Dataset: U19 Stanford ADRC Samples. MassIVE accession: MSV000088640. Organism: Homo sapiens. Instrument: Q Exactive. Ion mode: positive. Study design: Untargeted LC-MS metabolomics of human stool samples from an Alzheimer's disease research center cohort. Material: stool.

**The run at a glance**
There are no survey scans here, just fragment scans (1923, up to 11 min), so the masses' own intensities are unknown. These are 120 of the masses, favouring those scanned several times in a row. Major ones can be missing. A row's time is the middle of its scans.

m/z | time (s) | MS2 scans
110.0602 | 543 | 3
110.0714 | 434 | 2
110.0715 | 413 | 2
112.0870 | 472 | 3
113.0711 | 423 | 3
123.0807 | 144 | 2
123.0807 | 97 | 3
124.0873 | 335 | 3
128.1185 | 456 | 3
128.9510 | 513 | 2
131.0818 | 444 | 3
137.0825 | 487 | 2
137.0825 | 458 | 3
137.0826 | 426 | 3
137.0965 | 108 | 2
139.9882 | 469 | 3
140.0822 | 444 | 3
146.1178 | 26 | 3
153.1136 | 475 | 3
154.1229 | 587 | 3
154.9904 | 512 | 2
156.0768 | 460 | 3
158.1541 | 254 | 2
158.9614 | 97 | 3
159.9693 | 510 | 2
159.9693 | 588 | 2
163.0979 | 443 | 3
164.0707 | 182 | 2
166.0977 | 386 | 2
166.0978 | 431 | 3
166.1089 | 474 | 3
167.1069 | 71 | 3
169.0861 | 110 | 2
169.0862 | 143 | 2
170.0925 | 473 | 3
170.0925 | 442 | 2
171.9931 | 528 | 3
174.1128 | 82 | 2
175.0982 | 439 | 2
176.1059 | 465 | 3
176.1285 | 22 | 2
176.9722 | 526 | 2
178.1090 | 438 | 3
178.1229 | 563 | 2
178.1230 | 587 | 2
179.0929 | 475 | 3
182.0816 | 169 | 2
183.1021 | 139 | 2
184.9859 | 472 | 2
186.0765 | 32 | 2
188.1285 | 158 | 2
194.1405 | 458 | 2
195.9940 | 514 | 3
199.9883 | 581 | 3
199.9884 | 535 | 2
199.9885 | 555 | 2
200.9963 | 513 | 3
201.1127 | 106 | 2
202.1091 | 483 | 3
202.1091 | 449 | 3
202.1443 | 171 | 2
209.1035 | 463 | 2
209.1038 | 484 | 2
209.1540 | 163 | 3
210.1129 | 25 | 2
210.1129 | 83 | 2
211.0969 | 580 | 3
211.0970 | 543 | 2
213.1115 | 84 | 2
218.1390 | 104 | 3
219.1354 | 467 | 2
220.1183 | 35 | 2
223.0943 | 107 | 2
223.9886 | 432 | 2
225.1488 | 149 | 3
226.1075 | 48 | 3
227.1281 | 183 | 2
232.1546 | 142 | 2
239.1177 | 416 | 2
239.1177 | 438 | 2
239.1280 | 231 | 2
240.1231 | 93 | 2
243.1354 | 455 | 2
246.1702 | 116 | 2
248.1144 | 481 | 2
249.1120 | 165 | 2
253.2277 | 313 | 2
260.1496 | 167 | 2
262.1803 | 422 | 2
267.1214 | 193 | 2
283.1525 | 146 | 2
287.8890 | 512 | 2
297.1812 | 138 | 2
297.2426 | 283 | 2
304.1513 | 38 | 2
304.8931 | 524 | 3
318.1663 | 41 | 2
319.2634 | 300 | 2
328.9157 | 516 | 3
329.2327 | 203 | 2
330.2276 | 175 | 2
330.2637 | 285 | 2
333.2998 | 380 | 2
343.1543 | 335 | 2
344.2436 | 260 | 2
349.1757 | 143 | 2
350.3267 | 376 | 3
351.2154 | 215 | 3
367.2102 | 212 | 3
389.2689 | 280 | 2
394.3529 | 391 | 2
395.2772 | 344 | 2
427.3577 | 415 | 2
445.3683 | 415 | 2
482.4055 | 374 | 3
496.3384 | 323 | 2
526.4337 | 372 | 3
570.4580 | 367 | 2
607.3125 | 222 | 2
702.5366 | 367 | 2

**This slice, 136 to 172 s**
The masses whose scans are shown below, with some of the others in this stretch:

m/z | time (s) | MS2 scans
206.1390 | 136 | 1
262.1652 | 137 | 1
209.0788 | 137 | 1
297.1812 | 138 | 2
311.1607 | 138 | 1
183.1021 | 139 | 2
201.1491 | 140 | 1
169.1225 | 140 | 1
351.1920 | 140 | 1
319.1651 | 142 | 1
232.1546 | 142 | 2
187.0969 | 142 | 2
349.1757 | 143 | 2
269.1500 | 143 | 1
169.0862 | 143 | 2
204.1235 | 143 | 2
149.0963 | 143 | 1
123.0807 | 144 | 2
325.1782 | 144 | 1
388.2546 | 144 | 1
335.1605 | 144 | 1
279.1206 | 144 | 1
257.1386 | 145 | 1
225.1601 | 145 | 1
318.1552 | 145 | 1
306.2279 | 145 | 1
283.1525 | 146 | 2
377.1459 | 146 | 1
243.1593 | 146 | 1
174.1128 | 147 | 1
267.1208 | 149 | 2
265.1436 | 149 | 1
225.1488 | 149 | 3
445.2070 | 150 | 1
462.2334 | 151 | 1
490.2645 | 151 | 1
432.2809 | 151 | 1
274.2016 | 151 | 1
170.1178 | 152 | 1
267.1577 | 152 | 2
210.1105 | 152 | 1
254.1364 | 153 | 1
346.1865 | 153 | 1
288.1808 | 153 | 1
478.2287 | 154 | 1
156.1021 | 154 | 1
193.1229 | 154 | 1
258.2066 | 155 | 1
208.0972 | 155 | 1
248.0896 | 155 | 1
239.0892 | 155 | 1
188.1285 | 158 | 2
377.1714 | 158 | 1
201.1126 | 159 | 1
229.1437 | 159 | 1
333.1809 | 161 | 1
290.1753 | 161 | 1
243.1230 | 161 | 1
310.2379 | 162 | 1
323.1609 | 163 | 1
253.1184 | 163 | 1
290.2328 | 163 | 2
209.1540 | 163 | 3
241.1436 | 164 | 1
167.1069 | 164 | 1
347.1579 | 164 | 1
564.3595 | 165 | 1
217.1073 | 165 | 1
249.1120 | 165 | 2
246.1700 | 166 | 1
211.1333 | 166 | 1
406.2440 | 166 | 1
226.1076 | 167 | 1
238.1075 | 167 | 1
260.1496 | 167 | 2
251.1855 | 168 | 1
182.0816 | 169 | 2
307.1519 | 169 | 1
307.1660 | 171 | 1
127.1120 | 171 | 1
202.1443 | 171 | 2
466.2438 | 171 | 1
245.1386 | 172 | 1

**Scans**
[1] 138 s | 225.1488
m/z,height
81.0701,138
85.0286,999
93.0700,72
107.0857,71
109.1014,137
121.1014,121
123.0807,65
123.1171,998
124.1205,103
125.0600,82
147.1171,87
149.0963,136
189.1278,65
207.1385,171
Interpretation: Ion formula C13H21O3+; adduct and structure open. Estimated probability 1.00.
Peak formulas, by exact mass: 207.1385 C13H19O2+; 189.1278 C13H17O+; 149.0963 C10H13O+; 147.1171 C11H15+; 125.0600 C7H9O2+; 123.1171 C9H15+; 123.0807 C8H11O+; 121.1014 C9H13+; 109.1014 C8H13+; 107.0857 C8H11+; 93.0700 C7H9+; 85.0286 C4H5O2+; 81.0701 C6H9+

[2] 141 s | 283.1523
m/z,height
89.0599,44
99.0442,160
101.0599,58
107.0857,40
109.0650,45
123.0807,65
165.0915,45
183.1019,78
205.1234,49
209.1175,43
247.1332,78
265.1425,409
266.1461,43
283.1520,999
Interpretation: Neutral losses: H2O to 265.1425. Small ions: 107.0857 C8H11+, 101.0599 C5H9O2+, 99.0442 C5H7O2+, 89.0599 C4H9O2+.

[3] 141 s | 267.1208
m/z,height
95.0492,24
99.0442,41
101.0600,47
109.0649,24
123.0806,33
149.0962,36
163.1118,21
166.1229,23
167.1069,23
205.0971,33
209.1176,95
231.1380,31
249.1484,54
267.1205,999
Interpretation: Ion C12H20NaO5+, likely [M+Na]+ of C12H20O5; structure open. Estimated probability 0.83.
Peak formulas, by exact mass: 267.1205 C12H20NaO5+ precursor; 209.1176 C12H17O3+; 167.1069 C10H15O2+; 163.1118 C11H15O+; 149.0962 C10H13O+; 123.0806 C8H11O+; 109.0649 C7H9O+; 101.0600 C5H9O2+; 99.0442 C5H7O2+; 95.0492 C6H7O+

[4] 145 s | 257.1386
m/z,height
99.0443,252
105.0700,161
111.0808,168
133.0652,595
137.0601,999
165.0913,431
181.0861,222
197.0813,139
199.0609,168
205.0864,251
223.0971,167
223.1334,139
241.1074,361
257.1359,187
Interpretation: Ion formula C13H21O5+; adduct and structure open. Estimated probability 0.99.
Peak formulas, by exact mass: 257.1359 C13H21O5+ precursor; 241.1074 C12H17O5+; 223.0971 C12H15O4+; 205.0864 C12H13O3+; 199.0609 C9H11O5+; 197.0813 C10H13O4+; 181.0861 C10H13O3+; 165.0913 C10H13O2+; 137.0601 C8H9O2+; 133.0652 C9H9O+; 111.0808 C7H11O+; 105.0700 C8H9+; 99.0443 C5H7O2+

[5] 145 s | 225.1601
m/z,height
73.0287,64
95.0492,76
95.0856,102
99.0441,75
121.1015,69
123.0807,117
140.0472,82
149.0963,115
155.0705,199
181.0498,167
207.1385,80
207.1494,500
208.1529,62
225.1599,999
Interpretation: Ion C12H21N2O2+, likely [M+H]+ of C12H20N2O2; structure open. Estimated probability 0.95.
Peak formulas, by exact mass: 225.1599 C12H21N2O2+ precursor; 207.1494 C12H19N2O+; 149.0963 C10H13O+; 123.0807 C8H11O+; 121.1015 C9H13+; 99.0441 C5H7O2+; 95.0856 C7H11+; 95.0492 C6H7O+; 73.0287 C3H5O2+

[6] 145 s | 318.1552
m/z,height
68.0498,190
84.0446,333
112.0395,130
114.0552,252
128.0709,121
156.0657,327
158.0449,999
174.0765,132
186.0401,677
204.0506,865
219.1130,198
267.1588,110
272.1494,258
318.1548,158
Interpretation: Ion C14H24NO7+, likely [M+H]+ of C14H23NO7; structure open. Estimated probability 0.96.
Peak formulas, by exact mass: 318.1548 C14H24NO7+ precursor; 272.1494 C13H22NO5+; 204.0506 C7H10NO6+; 186.0401 C7H8NO5+; 174.0765 C7H12NO4+; 158.0449 C6H8NO4+; 156.0657 C7H10NO3+; 128.0709 C6H10NO2+; 114.0552 C5H8NO2+; 112.0395 C5H6NO2+; 84.0446 C4H6NO+; 68.0498 C4H6N+

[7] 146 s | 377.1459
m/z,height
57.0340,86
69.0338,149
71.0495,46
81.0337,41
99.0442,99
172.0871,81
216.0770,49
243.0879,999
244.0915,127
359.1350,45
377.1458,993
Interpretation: Putatively Riboflavin (C17H20N4O6, [M+H]+): Cc1cc2nc3c(=O)[nH]c(=O)nc-3n(CC(O)C(O)C(O)CO)c2cc1C.
Peak formulas, by exact mass: 377.1458 C17H21N4O6+ precursor; 359.1350 C17H19N4O5+; 243.0879 C12H11N4O2+ (piece *n1c2nc(=O)[nH]c(=O)c-2nc2cc(C)c(C)cc21); 216.0770 C11H10N3O2+; 172.0871 C10H10N3+; 99.0442 C5H7O2+; 81.0337 C5H5O+; 71.0495 C4H7O+; 69.0338 C4H5O+; 57.0340 C3H5O+

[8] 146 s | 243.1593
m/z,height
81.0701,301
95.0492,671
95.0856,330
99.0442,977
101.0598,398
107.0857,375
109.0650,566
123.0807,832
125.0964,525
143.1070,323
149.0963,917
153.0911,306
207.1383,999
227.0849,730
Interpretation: Precursor ion composition C13H23O4+; no structure assigned.
Peak formulas, by exact mass: 207.1383 C13H19O2+; 153.0911 C9H13O2+; 149.0963 C10H13O+; 143.1070 C8H15O2+; 125.0964 C8H13O+; 123.0807 C8H11O+; 109.0650 C7H9O+; 107.0857 C8H11+; 101.0598 C5H9O2+; 99.0442 C5H7O2+; 95.0856 C7H11+; 95.0492 C6H7O+; 81.0701 C6H9+

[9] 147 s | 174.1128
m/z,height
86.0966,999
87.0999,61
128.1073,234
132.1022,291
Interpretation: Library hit: N-acetyl-l-leucine; C8H15NO3; [M+H]+; CC(=O)NC(CC(C)C)C(=O)O. A positional isomer or stereoisomer could give the same spectrum.
Peak formulas, by exact mass: 132.1022 C6H14NO2+; 128.1073 C7H14NO+; 86.0966 C5H12N+

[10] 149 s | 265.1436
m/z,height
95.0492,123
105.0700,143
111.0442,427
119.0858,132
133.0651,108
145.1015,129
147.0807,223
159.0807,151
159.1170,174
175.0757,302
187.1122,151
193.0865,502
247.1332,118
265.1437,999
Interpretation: Ion formula C15H21O4+; adduct and structure open. Estimated probability 1.00.
Peak formulas, by exact mass: 265.1437 C15H21O4+ precursor; 247.1332 C15H19O3+; 193.0865 C11H13O3+; 187.1122 C13H15O+; 175.0757 C11H11O2+; 159.1170 C12H15+; 159.0807 C11H11O+; 147.0807 C10H11O+; 145.1015 C11H13+; 133.0651 C9H9O+; 119.0858 C9H11+; 111.0442 C6H7O2+; 105.0700 C8H9+; 95.0492 C6H7O+

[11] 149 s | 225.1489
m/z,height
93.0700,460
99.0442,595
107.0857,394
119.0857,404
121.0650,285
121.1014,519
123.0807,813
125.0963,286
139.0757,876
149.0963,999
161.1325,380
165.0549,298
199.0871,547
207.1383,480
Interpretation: Ion formula C13H21O3+; adduct and structure open. Estimated probability 1.00.
Peak formulas, by exact mass: 207.1383 C13H19O2+; 161.1325 C12H17+; 149.0963 C10H13O+; 139.0757 C8H11O2+; 125.0963 C8H13O+; 123.0807 C8H11O+; 121.1014 C9H13+; 121.0650 C8H9O+; 119.0857 C9H11+; 107.0857 C8H11+; 99.0442 C5H7O2+; 93.0700 C7H9+

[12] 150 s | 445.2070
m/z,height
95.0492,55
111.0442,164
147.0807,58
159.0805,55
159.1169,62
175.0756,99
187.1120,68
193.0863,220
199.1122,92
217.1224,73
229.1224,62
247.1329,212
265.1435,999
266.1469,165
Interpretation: [M+H]+ of C21H32O10; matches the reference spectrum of CC(C=CC1(O)C2(C)COC1(C)CC(OC1OC(CO)C(O)C(O)C1O)C2)=CC(=O)O. A positional isomer or stereoisomer could give the same spectrum.
Peak formulas, by exact mass: 265.1435 C15H21O4+; 247.1329 C15H19O3+; 229.1224 C15H17O2+; 217.1224 C14H17O2+; 199.1122 C14H15O+; 193.0863 C11H13O3+; 187.1120 C13H15O+; 175.0756 C11H11O2+; 159.1169 C12H15+; 159.0805 C11H11O+; 147.0807 C10H11O+; 111.0442 C6H7O2+; 95.0492 C6H7O+

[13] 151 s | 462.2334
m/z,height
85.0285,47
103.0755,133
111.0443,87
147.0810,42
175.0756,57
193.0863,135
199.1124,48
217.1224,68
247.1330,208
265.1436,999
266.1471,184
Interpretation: Elutes with scan 12, and the two masses fit one molecule, C21H32O10, as [M+H]+ there and [M+NH4]+ here. That would make the ion C21H36NO10+.
Candidates for C21H32O10 [M+NH4]+, with the chance of each: dihydrophaseic acid 4-O-glucoside, CC(C=CC1(O)C2(C)COC1(C)CC(OC1OC(CO)C(O)C(O)C1O)C2)=CC(=O)O 26%; CC1C2(OC3OC(CO)C(O)C(O)C3O)CC34CC(=O)OC3(CC(O)C4C)C1(C)CO2 5%; not listed 69%
Peak formulas, by exact mass: 265.1436 C15H21O4+; 247.1330 C15H19O3+; 217.1224 C14H17O2+; 199.1124 C14H15O+; 193.0863 C11H13O3+; 175.0756 C11H11O2+; 147.0810 C10H11O+; 111.0443 C6H7O2+; 103.0755 C5H11O2+; 85.0285 C4H5O2+

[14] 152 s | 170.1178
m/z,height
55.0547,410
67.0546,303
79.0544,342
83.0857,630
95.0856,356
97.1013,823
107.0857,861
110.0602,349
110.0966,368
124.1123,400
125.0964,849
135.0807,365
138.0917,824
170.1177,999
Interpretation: Ion formula C9H16NO2+; adduct and structure open. Estimated probability 1.00.
Peak formulas, by exact mass: 170.1177 C9H16NO2+ precursor; 138.0917 C8H12NO+; 135.0807 C9H11O+; 125.0964 C8H13O+; 124.1123 C8H14N+; 110.0966 C7H12N+; 110.0602 C6H8NO+; 107.0857 C8H11+; 97.1013 C7H13+; 95.0856 C7H11+; 83.0857 C6H11+; 79.0544 C6H7+; 67.0546 C5H7+; 55.0547 C4H7+

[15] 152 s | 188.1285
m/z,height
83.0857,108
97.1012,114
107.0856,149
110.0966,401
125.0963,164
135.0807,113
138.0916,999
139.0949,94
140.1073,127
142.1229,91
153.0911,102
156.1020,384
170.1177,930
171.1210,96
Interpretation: Ion C9H18NO3+, likely [M+H]+ of C9H17NO3; structure open. Estimated probability 0.96.
Peak formulas, by exact mass: 170.1177 C9H16NO2+; 156.1020 C8H14NO2+; 153.0911 C9H13O2+; 142.1229 C8H16NO+; 140.1073 C8H14NO+; 138.0916 C8H12NO+; 135.0807 C9H11O+; 125.0963 C8H13O+; 110.0966 C7H12N+; 107.0856 C8H11+; 97.1012 C7H13+; 83.0857 C6H11+

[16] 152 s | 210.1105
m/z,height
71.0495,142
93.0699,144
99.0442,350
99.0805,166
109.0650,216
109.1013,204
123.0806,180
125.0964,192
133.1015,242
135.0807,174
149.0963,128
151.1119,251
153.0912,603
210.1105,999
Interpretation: Ion formula C9H17NNaO3+; adduct and structure open. Another ion of the same compound would help confirm this. Estimated probability 0.95.
Peak formulas, by exact mass: 210.1105 C9H17NNaO3+ precursor; 153.0912 C9H13O2+; 135.0807 C9H11O+; 125.0964 C8H13O+; 123.0806 C8H11O+; 109.1013 C8H13+; 109.0650 C7H9O+; 99.0805 C6H11O+; 99.0442 C5H7O2+; 93.0699 C7H9+; 71.0495 C4H7O+

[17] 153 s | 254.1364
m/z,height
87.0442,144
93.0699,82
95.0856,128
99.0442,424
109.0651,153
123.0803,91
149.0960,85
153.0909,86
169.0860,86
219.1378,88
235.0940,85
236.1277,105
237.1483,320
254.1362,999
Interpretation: Ion formula C11H21NNaO4+; adduct and structure open. Another ion of the same compound would help confirm this. Estimated probability 0.93.
Peak formulas, by exact mass: 254.1362 C11H21NNaO4+ precursor; 169.0860 C9H13O3+; 153.0909 C9H13O2+; 149.0960 C10H13O+; 123.0803 C8H11O+; 109.0651 C7H9O+; 99.0442 C5H7O2+; 95.0856 C7H11+; 93.0699 C7H9+; 87.0442 C4H7O2+

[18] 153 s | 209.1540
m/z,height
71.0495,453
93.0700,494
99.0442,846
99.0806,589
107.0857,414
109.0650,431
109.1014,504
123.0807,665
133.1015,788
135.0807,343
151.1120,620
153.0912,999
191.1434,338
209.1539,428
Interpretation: Ion formula C13H21O2+; adduct and structure open. Estimated probability 1.00.
Peak formulas, by exact mass: 209.1539 C13H21O2+ precursor; 191.1434 C13H19O+; 153.0912 C9H13O2+; 151.1120 C10H15O+; 135.0807 C9H11O+; 133.1015 C10H13+; 123.0807 C8H11O+; 109.1014 C8H13+; 109.0650 C7H9O+; 107.0857 C8H11+; 99.0806 C6H11O+; 99.0442 C5H7O2+; 93.0700 C7H9+; 71.0495 C4H7O+

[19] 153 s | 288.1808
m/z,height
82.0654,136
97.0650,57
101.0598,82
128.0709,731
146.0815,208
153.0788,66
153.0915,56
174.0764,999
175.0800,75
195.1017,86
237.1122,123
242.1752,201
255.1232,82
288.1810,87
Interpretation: Ion C14H26NO5+, likely [M+H]+ of C14H25NO5; structure open. Estimated probability 0.84.
Peak formulas, by exact mass: 288.1810 C14H26NO5+ precursor; 242.1752 C13H24NO3+; 195.1017 C11H15O3+; 174.0764 C7H12NO4+; 153.0915 C9H13O2+; 146.0815 C6H12NO3+; 128.0709 C6H10NO2+; 101.0598 C5H9O2+; 97.0650 C6H9O+; 82.0654 C5H8N+

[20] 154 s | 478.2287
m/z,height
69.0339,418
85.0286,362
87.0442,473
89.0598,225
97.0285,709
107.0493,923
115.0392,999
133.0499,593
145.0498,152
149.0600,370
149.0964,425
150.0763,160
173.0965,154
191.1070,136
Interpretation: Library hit: CC(CCc1ccc(O)cc1)OC1OC(COC2OCC(O)(CO)C2O)C(O)C(O)C1O; C21H32O11; [M+NH4]+. Isomers are not excluded.
Peak formulas, by exact mass: 191.1070 C12H15O2+; 173.0965 C12H13O+; 150.0763 C5H12NO4+; 149.0964 C10H13O+; 149.0600 C9H9O2+; 145.0498 C6H9O4+; 133.0499 C5H9O4+; 115.0392 C5H7O3+; 107.0493 C7H7O+; 97.0285 C5H5O2+; 87.0442 C4H7O2+; 85.0286 C4H5O2+; 69.0339 C4H5O+

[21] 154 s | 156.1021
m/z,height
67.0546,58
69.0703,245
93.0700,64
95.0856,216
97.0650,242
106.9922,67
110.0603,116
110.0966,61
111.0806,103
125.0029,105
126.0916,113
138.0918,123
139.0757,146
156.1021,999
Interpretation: Ion formula C8H14NO2+; adduct and structure open. Estimated probability 1.00.
Peak formulas, by exact mass: 156.1021 C8H14NO2+ precursor; 139.0757 C8H11O2+; 138.0918 C8H12NO+; 126.0916 C7H12NO+; 111.0806 C7H11O+; 110.0966 C7H12N+; 110.0603 C6H8NO+; 97.0650 C6H9O+; 95.0856 C7H11+; 93.0700 C7H9+; 69.0703 C5H9+; 67.0546 C5H7+

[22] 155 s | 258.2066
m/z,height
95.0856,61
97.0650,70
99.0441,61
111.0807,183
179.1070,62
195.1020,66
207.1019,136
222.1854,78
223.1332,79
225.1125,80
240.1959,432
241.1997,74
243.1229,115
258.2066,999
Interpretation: Ion C14H28NO3+, likely [M+H]+ of C14H27NO3; structure open. Estimated probability 0.90.
Candidates for C14H27NO3 [M+H]+, with the chance of each: CC1NC(CCCCCCCC(=O)O)CCC1O 12%; not listed 88%
Peak formulas, by exact mass: 258.2066 C14H28NO3+ precursor; 240.1959 C14H26NO2+; 222.1854 C14H24NO+; 111.0807 C7H11O+; 99.0441 C5H7O2+; 97.0650 C6H9O+; 95.0856 C7H11+

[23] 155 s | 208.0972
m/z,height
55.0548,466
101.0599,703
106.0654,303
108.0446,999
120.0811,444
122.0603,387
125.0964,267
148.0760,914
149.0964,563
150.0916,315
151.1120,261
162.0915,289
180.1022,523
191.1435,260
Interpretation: Ion formula C11H14NO3+; adduct and structure open. Estimated probability 0.93.
Peak formulas, by exact mass: 180.1022 C10H14NO2+; 162.0915 C10H12NO+; 150.0916 C9H12NO+; 149.0964 C10H13O+; 148.0760 C9H10NO+; 125.0964 C8H13O+; 122.0603 C7H8NO+; 120.0811 C8H10N+; 108.0446 C6H6NO+; 106.0654 C7H8N+; 101.0599 C5H9O2+; 55.0548 C4H7+

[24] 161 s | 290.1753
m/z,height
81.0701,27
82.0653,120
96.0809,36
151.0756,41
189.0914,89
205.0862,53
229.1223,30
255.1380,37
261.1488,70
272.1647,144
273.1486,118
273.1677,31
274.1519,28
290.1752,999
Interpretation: C17H23NO3, [M+H]+: COc1cc2c(cc1OC)C(=O)C(CC1CCNCC1)C2 or an isomer (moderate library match).
Peak formulas, by exact mass: 290.1752 C17H24NO3+ precursor; 273.1486 C17H21O3+; 272.1647 C17H22NO2+; 261.1488 C16H21O3+; 255.1380 C17H19O2+; 229.1223 C15H17O2+; 205.0862 C12H13O3+; 189.0914 C12H13O2+; 151.0756 C9H11O2+; 96.0809 C6H10N+; 82.0653 C5H8N+

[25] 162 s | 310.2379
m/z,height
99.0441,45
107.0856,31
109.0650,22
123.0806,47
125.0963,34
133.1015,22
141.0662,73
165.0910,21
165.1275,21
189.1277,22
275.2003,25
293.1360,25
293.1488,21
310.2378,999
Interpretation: Tentative composition C18H32NO3+. Estimated probability 0.78.
Peak formulas, by exact mass: 310.2378 C18H32NO3+ precursor; 275.2003 C18H27O2+; 165.1275 C11H17O+; 165.0910 C10H13O2+; 133.1015 C10H13+; 125.0963 C8H13O+; 123.0806 C8H11O+; 109.0650 C7H9O+; 107.0856 C8H11+; 99.0441 C5H7O2+

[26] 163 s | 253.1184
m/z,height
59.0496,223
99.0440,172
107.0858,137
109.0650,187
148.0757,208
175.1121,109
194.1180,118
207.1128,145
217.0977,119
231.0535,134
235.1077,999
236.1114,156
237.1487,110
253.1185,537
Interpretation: Ion C12H17N2O4+, likely [M+H]+ of C12H16N2O4; structure open. Estimated probability 0.92.
Candidates for C12H16N2O4 [M+H]+, with the chance of each: 3-ethyl-2,5-pyrazinedipropanoic acid, CCc1nc(CCC(=O)O)cnc1CCC(=O)O 29%; Cc1nc(CCC(=O)O)c(C)nc1CCC(=O)O 4%; not listed 67%
Peak formulas, by exact mass: 253.1185 C12H17N2O4+ precursor; 235.1077 C12H15N2O3+; 217.0977 C12H13N2O2+; 207.1128 C11H15N2O2+; 194.1180 C11H16NO2+; 148.0757 C9H10NO+; 109.0650 C7H9O+; 107.0858 C8H11+; 99.0440 C5H7O2+; 59.0496 C3H7O+

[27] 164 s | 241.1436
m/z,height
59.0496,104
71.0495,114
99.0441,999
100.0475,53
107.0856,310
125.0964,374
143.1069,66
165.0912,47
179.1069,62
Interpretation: Ion formula C13H21O4+; adduct and structure open. Estimated probability 0.99.
Peak formulas, by exact mass: 179.1069 C11H15O2+; 165.0912 C10H13O2+; 143.1069 C8H15O2+; 125.0964 C8H13O+; 107.0856 C8H11+; 99.0441 C5H7O2+; 71.0495 C4H7O+; 59.0496 C3H7O+

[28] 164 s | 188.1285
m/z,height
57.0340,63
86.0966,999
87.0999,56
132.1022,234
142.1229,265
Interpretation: Ion C9H18NO3+, likely [M+H]+ of C9H17NO3; structure open. Estimated probability 0.98.
Candidates for C9H17NO3 [M+H]+, with the chance of each: 4-methyl-2-(propanoylamino)pentanoic acid, CCC(=O)NC(CC(C)C)C(=O)O 21%; not listed 79%
Peak formulas, by exact mass: 142.1229 C8H16NO+; 132.1022 C6H14NO2+; 86.0966 C5H12N+; 57.0340 C3H5O+

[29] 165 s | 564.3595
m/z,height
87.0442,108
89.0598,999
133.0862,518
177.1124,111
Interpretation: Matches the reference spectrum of dodecaethylene glycol. Formula C24H50O13, ion [M+NH4]+, structure OCCOCCOCCOCCOCCOCCOCCOCCOCCOCCOCCOCCO. A positional isomer or stereoisomer could give the same spectrum.
Peak formulas, by exact mass: 177.1124 C8H17O4+ (piece *CCOCCOCCOCCO); 133.0862 C6H13O3+ (piece *CCOCCOCCO); 89.0598 C4H9O2+ (piece *CCOCCO); 87.0442 C4H7O2+

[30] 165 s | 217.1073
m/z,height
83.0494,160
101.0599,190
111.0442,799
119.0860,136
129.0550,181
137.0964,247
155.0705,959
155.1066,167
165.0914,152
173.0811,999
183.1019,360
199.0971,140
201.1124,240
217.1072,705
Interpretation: Tentative composition C10H17O5+. Estimated probability 0.89.
Peak formulas, by exact mass: 217.1072 C10H17O5+ precursor; 199.0971 C10H15O4+; 173.0811 C8H13O4+; 155.1066 C9H15O2+; 155.0705 C8H11O3+; 137.0964 C9H13O+; 129.0550 C6H9O3+; 119.0860 C9H11+; 111.0442 C6H7O2+; 101.0599 C5H9O2+; 83.0494 C5H7O+

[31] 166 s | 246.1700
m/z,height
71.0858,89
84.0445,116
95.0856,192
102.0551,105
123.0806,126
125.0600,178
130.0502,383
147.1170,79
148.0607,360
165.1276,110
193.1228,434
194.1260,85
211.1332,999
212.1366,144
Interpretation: Ion formula C12H24NO4+; adduct and structure open. Estimated probability 1.00.
Peak formulas, by exact mass: 211.1332 C12H19O3+; 193.1228 C12H17O2+; 165.1276 C11H17O+; 147.1170 C11H15+; 125.0600 C7H9O2+; 123.0806 C8H11O+; 95.0856 C7H11+; 71.0858 C5H11+

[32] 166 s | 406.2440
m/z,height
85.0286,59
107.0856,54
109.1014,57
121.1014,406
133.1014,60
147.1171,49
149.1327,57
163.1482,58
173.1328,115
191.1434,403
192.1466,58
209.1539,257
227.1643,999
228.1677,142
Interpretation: Ion C19H36NO8+, likely [M+NH4]+ of C19H32O8; structure open. Estimated probability 0.98.
Peak formulas, by exact mass: 227.1643 C13H23O3+; 209.1539 C13H21O2+; 191.1434 C13H19O+; 173.1328 C13H17+; 163.1482 C12H19+; 149.1327 C11H17+; 147.1171 C11H15+; 133.1014 C10H13+; 121.1014 C9H13+; 109.1014 C8H13+; 107.0856 C8H11+; 85.0286 C4H5O2+

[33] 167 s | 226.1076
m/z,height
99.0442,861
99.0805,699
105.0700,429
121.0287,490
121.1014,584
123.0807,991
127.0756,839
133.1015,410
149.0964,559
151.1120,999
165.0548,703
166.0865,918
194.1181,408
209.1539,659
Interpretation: Ion formula C11H16NO4+; adduct and structure open. Estimated probability 0.99.
Peak formulas, by exact mass: 166.0865 C9H12NO2+; 165.0548 C9H9O3+; 151.1120 C10H15O+; 149.0964 C10H13O+; 133.1015 C10H13+; 127.0756 C7H11O2+; 123.0807 C8H11O+; 121.1014 C9H13+; 121.0287 C7H5O2+; 105.0700 C8H9+; 99.0805 C6H11O+; 99.0442 C5H7O2+

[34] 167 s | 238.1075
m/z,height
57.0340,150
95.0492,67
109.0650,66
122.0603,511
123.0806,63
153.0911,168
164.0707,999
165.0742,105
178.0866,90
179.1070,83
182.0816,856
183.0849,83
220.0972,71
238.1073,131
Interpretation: Ion C12H16NO4+, likely [M+H]+ of C12H15NO4; structure open. Estimated probability 0.98.
Candidates for C12H15NO4 [M+H]+, with the chance of each: CCC(=O)Nc1cc(CCC(=O)O)ccc1O (in silico) 12%; not listed 88%
Peak formulas, by exact mass: 238.1073 C12H16NO4+ precursor; 220.0972 C12H14NO3+; 182.0816 C9H12NO3+; 179.1070 C11H15O2+; 178.0866 C10H12NO2+; 164.0707 C9H10NO2+; 153.0911 C9H13O2+; 123.0806 C8H11O+; 122.0603 C7H8NO+; 109.0650 C7H9O+; 95.0492 C6H7O+; 57.0340 C3H5O+

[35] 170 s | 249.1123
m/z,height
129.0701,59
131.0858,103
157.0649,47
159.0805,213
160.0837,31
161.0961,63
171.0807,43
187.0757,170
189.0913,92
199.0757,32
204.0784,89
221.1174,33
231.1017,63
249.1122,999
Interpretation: Ion formula C14H17O4+; adduct and structure open. Estimated probability 1.00.
Peak formulas, by exact mass: 249.1122 C14H17O4+ precursor; 231.1017 C14H15O3+; 221.1174 C13H17O3+; 204.0784 C12H12O3+•; 199.0757 C13H11O2+; 189.0913 C12H13O2+; 187.0757 C12H11O2+; 171.0807 C12H11O+; 161.0961 C11H13O+; 159.0805 C11H11O+; 157.0649 C11H9O+; 131.0858 C10H11+; 129.0701 C10H9+

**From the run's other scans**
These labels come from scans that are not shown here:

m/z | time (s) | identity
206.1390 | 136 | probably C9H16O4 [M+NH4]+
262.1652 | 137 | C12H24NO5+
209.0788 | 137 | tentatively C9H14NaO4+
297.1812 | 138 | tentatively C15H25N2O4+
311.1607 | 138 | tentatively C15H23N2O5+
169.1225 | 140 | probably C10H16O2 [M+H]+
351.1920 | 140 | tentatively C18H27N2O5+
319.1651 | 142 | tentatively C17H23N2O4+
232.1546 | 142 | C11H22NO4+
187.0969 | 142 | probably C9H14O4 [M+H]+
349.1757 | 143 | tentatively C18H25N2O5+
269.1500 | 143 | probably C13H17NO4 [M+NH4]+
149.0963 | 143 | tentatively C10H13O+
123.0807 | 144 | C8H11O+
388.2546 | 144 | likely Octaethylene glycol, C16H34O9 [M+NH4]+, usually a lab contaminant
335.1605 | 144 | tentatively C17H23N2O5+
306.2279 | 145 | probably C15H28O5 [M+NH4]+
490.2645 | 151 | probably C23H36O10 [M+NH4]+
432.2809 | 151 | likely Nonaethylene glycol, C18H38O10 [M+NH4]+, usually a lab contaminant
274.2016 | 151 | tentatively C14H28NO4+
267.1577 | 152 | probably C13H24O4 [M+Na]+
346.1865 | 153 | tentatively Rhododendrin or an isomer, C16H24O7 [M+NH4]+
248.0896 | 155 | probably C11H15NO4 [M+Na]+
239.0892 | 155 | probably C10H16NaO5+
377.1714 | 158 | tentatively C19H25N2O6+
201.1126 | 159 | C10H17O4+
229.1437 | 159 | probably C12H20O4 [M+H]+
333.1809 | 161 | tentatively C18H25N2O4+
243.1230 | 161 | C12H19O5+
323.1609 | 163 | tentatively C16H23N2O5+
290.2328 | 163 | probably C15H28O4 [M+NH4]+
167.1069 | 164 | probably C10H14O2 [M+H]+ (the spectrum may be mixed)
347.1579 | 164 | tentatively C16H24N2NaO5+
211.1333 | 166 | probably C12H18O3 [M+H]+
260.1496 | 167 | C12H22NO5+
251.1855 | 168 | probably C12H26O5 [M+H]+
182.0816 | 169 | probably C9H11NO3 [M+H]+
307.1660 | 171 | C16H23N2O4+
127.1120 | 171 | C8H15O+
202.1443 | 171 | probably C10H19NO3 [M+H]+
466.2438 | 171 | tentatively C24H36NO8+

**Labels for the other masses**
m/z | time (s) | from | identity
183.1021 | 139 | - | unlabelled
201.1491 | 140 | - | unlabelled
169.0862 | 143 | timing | probably [M+H-H2O]+ of the molecule that gives 187.0969 (C9H14O4)
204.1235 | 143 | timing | probably [M+NH4]+ of the molecule that gives 187.0969 (C9H14O4)
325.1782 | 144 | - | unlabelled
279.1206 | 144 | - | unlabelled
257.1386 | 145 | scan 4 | C13H21O5+
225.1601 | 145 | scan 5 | probably C12H20N2O2 [M+H]+
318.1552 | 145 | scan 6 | probably C14H23NO7 [M+H]+
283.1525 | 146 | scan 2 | unlabelled
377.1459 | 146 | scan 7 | putatively Riboflavin, C17H20N4O6 [M+H]+
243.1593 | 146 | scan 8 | C13H23O4+
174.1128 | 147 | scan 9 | putatively N-acetyl-l-leucine or an isomer, C8H15NO3 [M+H]+
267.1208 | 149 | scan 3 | probably C12H20O5 [M+Na]+
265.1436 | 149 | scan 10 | C15H21O4+
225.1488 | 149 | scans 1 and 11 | C13H21O3+
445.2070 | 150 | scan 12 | putatively CC(C=CC1(O)C2(C)COC1(C)CC(OC1OC(CO)C(O)C(O)C1O)C2)=CC(=O)O or an isomer, C21H32O10 [M+H]+
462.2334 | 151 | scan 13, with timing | probably [M+NH4]+ of the molecule that gives 445.2070 (C21H32O10)
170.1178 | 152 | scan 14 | C9H16NO2+
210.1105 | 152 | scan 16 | probably C9H17NNaO3+
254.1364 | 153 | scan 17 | probably C11H21NNaO4+
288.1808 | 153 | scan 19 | probably C14H25NO5 [M+H]+
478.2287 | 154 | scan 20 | putatively CC(CCc1ccc(O)cc1)OC1OC(COC2OCC(O)(CO)C2O)C(O)C(O)C1O or an isomer, C21H32O11 [M+NH4]+
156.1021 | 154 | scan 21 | C8H14NO2+
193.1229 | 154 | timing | probably [M+H-2H2O]+ of the molecule that gives 229.1437 (C12H20O4)
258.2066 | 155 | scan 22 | probably C14H27NO3 [M+H]+
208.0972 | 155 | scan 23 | C11H14NO3+
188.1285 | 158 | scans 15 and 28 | probably C9H17NO3 [M+H]+
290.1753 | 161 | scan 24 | tentatively COc1cc2c(cc1OC)C(=O)C(CC1CCNCC1)C2 or an isomer, C17H23NO3 [M+H]+
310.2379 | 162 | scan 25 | tentatively C18H32NO3+
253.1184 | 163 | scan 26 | probably C12H16N2O4 [M+H]+
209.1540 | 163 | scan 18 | C13H21O2+
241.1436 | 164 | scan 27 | C13H21O4+
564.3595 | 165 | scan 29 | putatively dodecaethylene glycol, C24H50O13 [M+NH4]+, usually a lab contaminant
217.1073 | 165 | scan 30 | tentatively C10H17O5+
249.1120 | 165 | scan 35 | C14H17O4+
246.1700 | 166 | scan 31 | C12H24NO4+
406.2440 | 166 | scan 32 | probably C19H32O8 [M+NH4]+
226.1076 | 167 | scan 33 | C11H16NO4+
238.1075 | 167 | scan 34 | probably C12H15NO4 [M+H]+
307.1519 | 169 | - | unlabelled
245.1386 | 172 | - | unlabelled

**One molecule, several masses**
- At 142 s, 3 masses probably come from one molecule, C9H14O4: 187.0969 [M+H]+, 204.1235 [M+NH4]+ and 169.0862 [M+H-H2O]+.
- At 150 s, 2 masses probably come from one molecule, putatively CC(C=CC1(O)C2(C)COC1(C)CC(OC1OC(CO)C(O)C(O)C1O)C2)=CC(=O)O or an isomer (C21H32O10): 445.2070 [M+H]+ and 462.2334 [M+NH4]+.
- At 159 s, 2 masses probably come from one molecule, C12H20O4: 229.1437 [M+H]+ and 193.1229 [M+H-2H2O]+.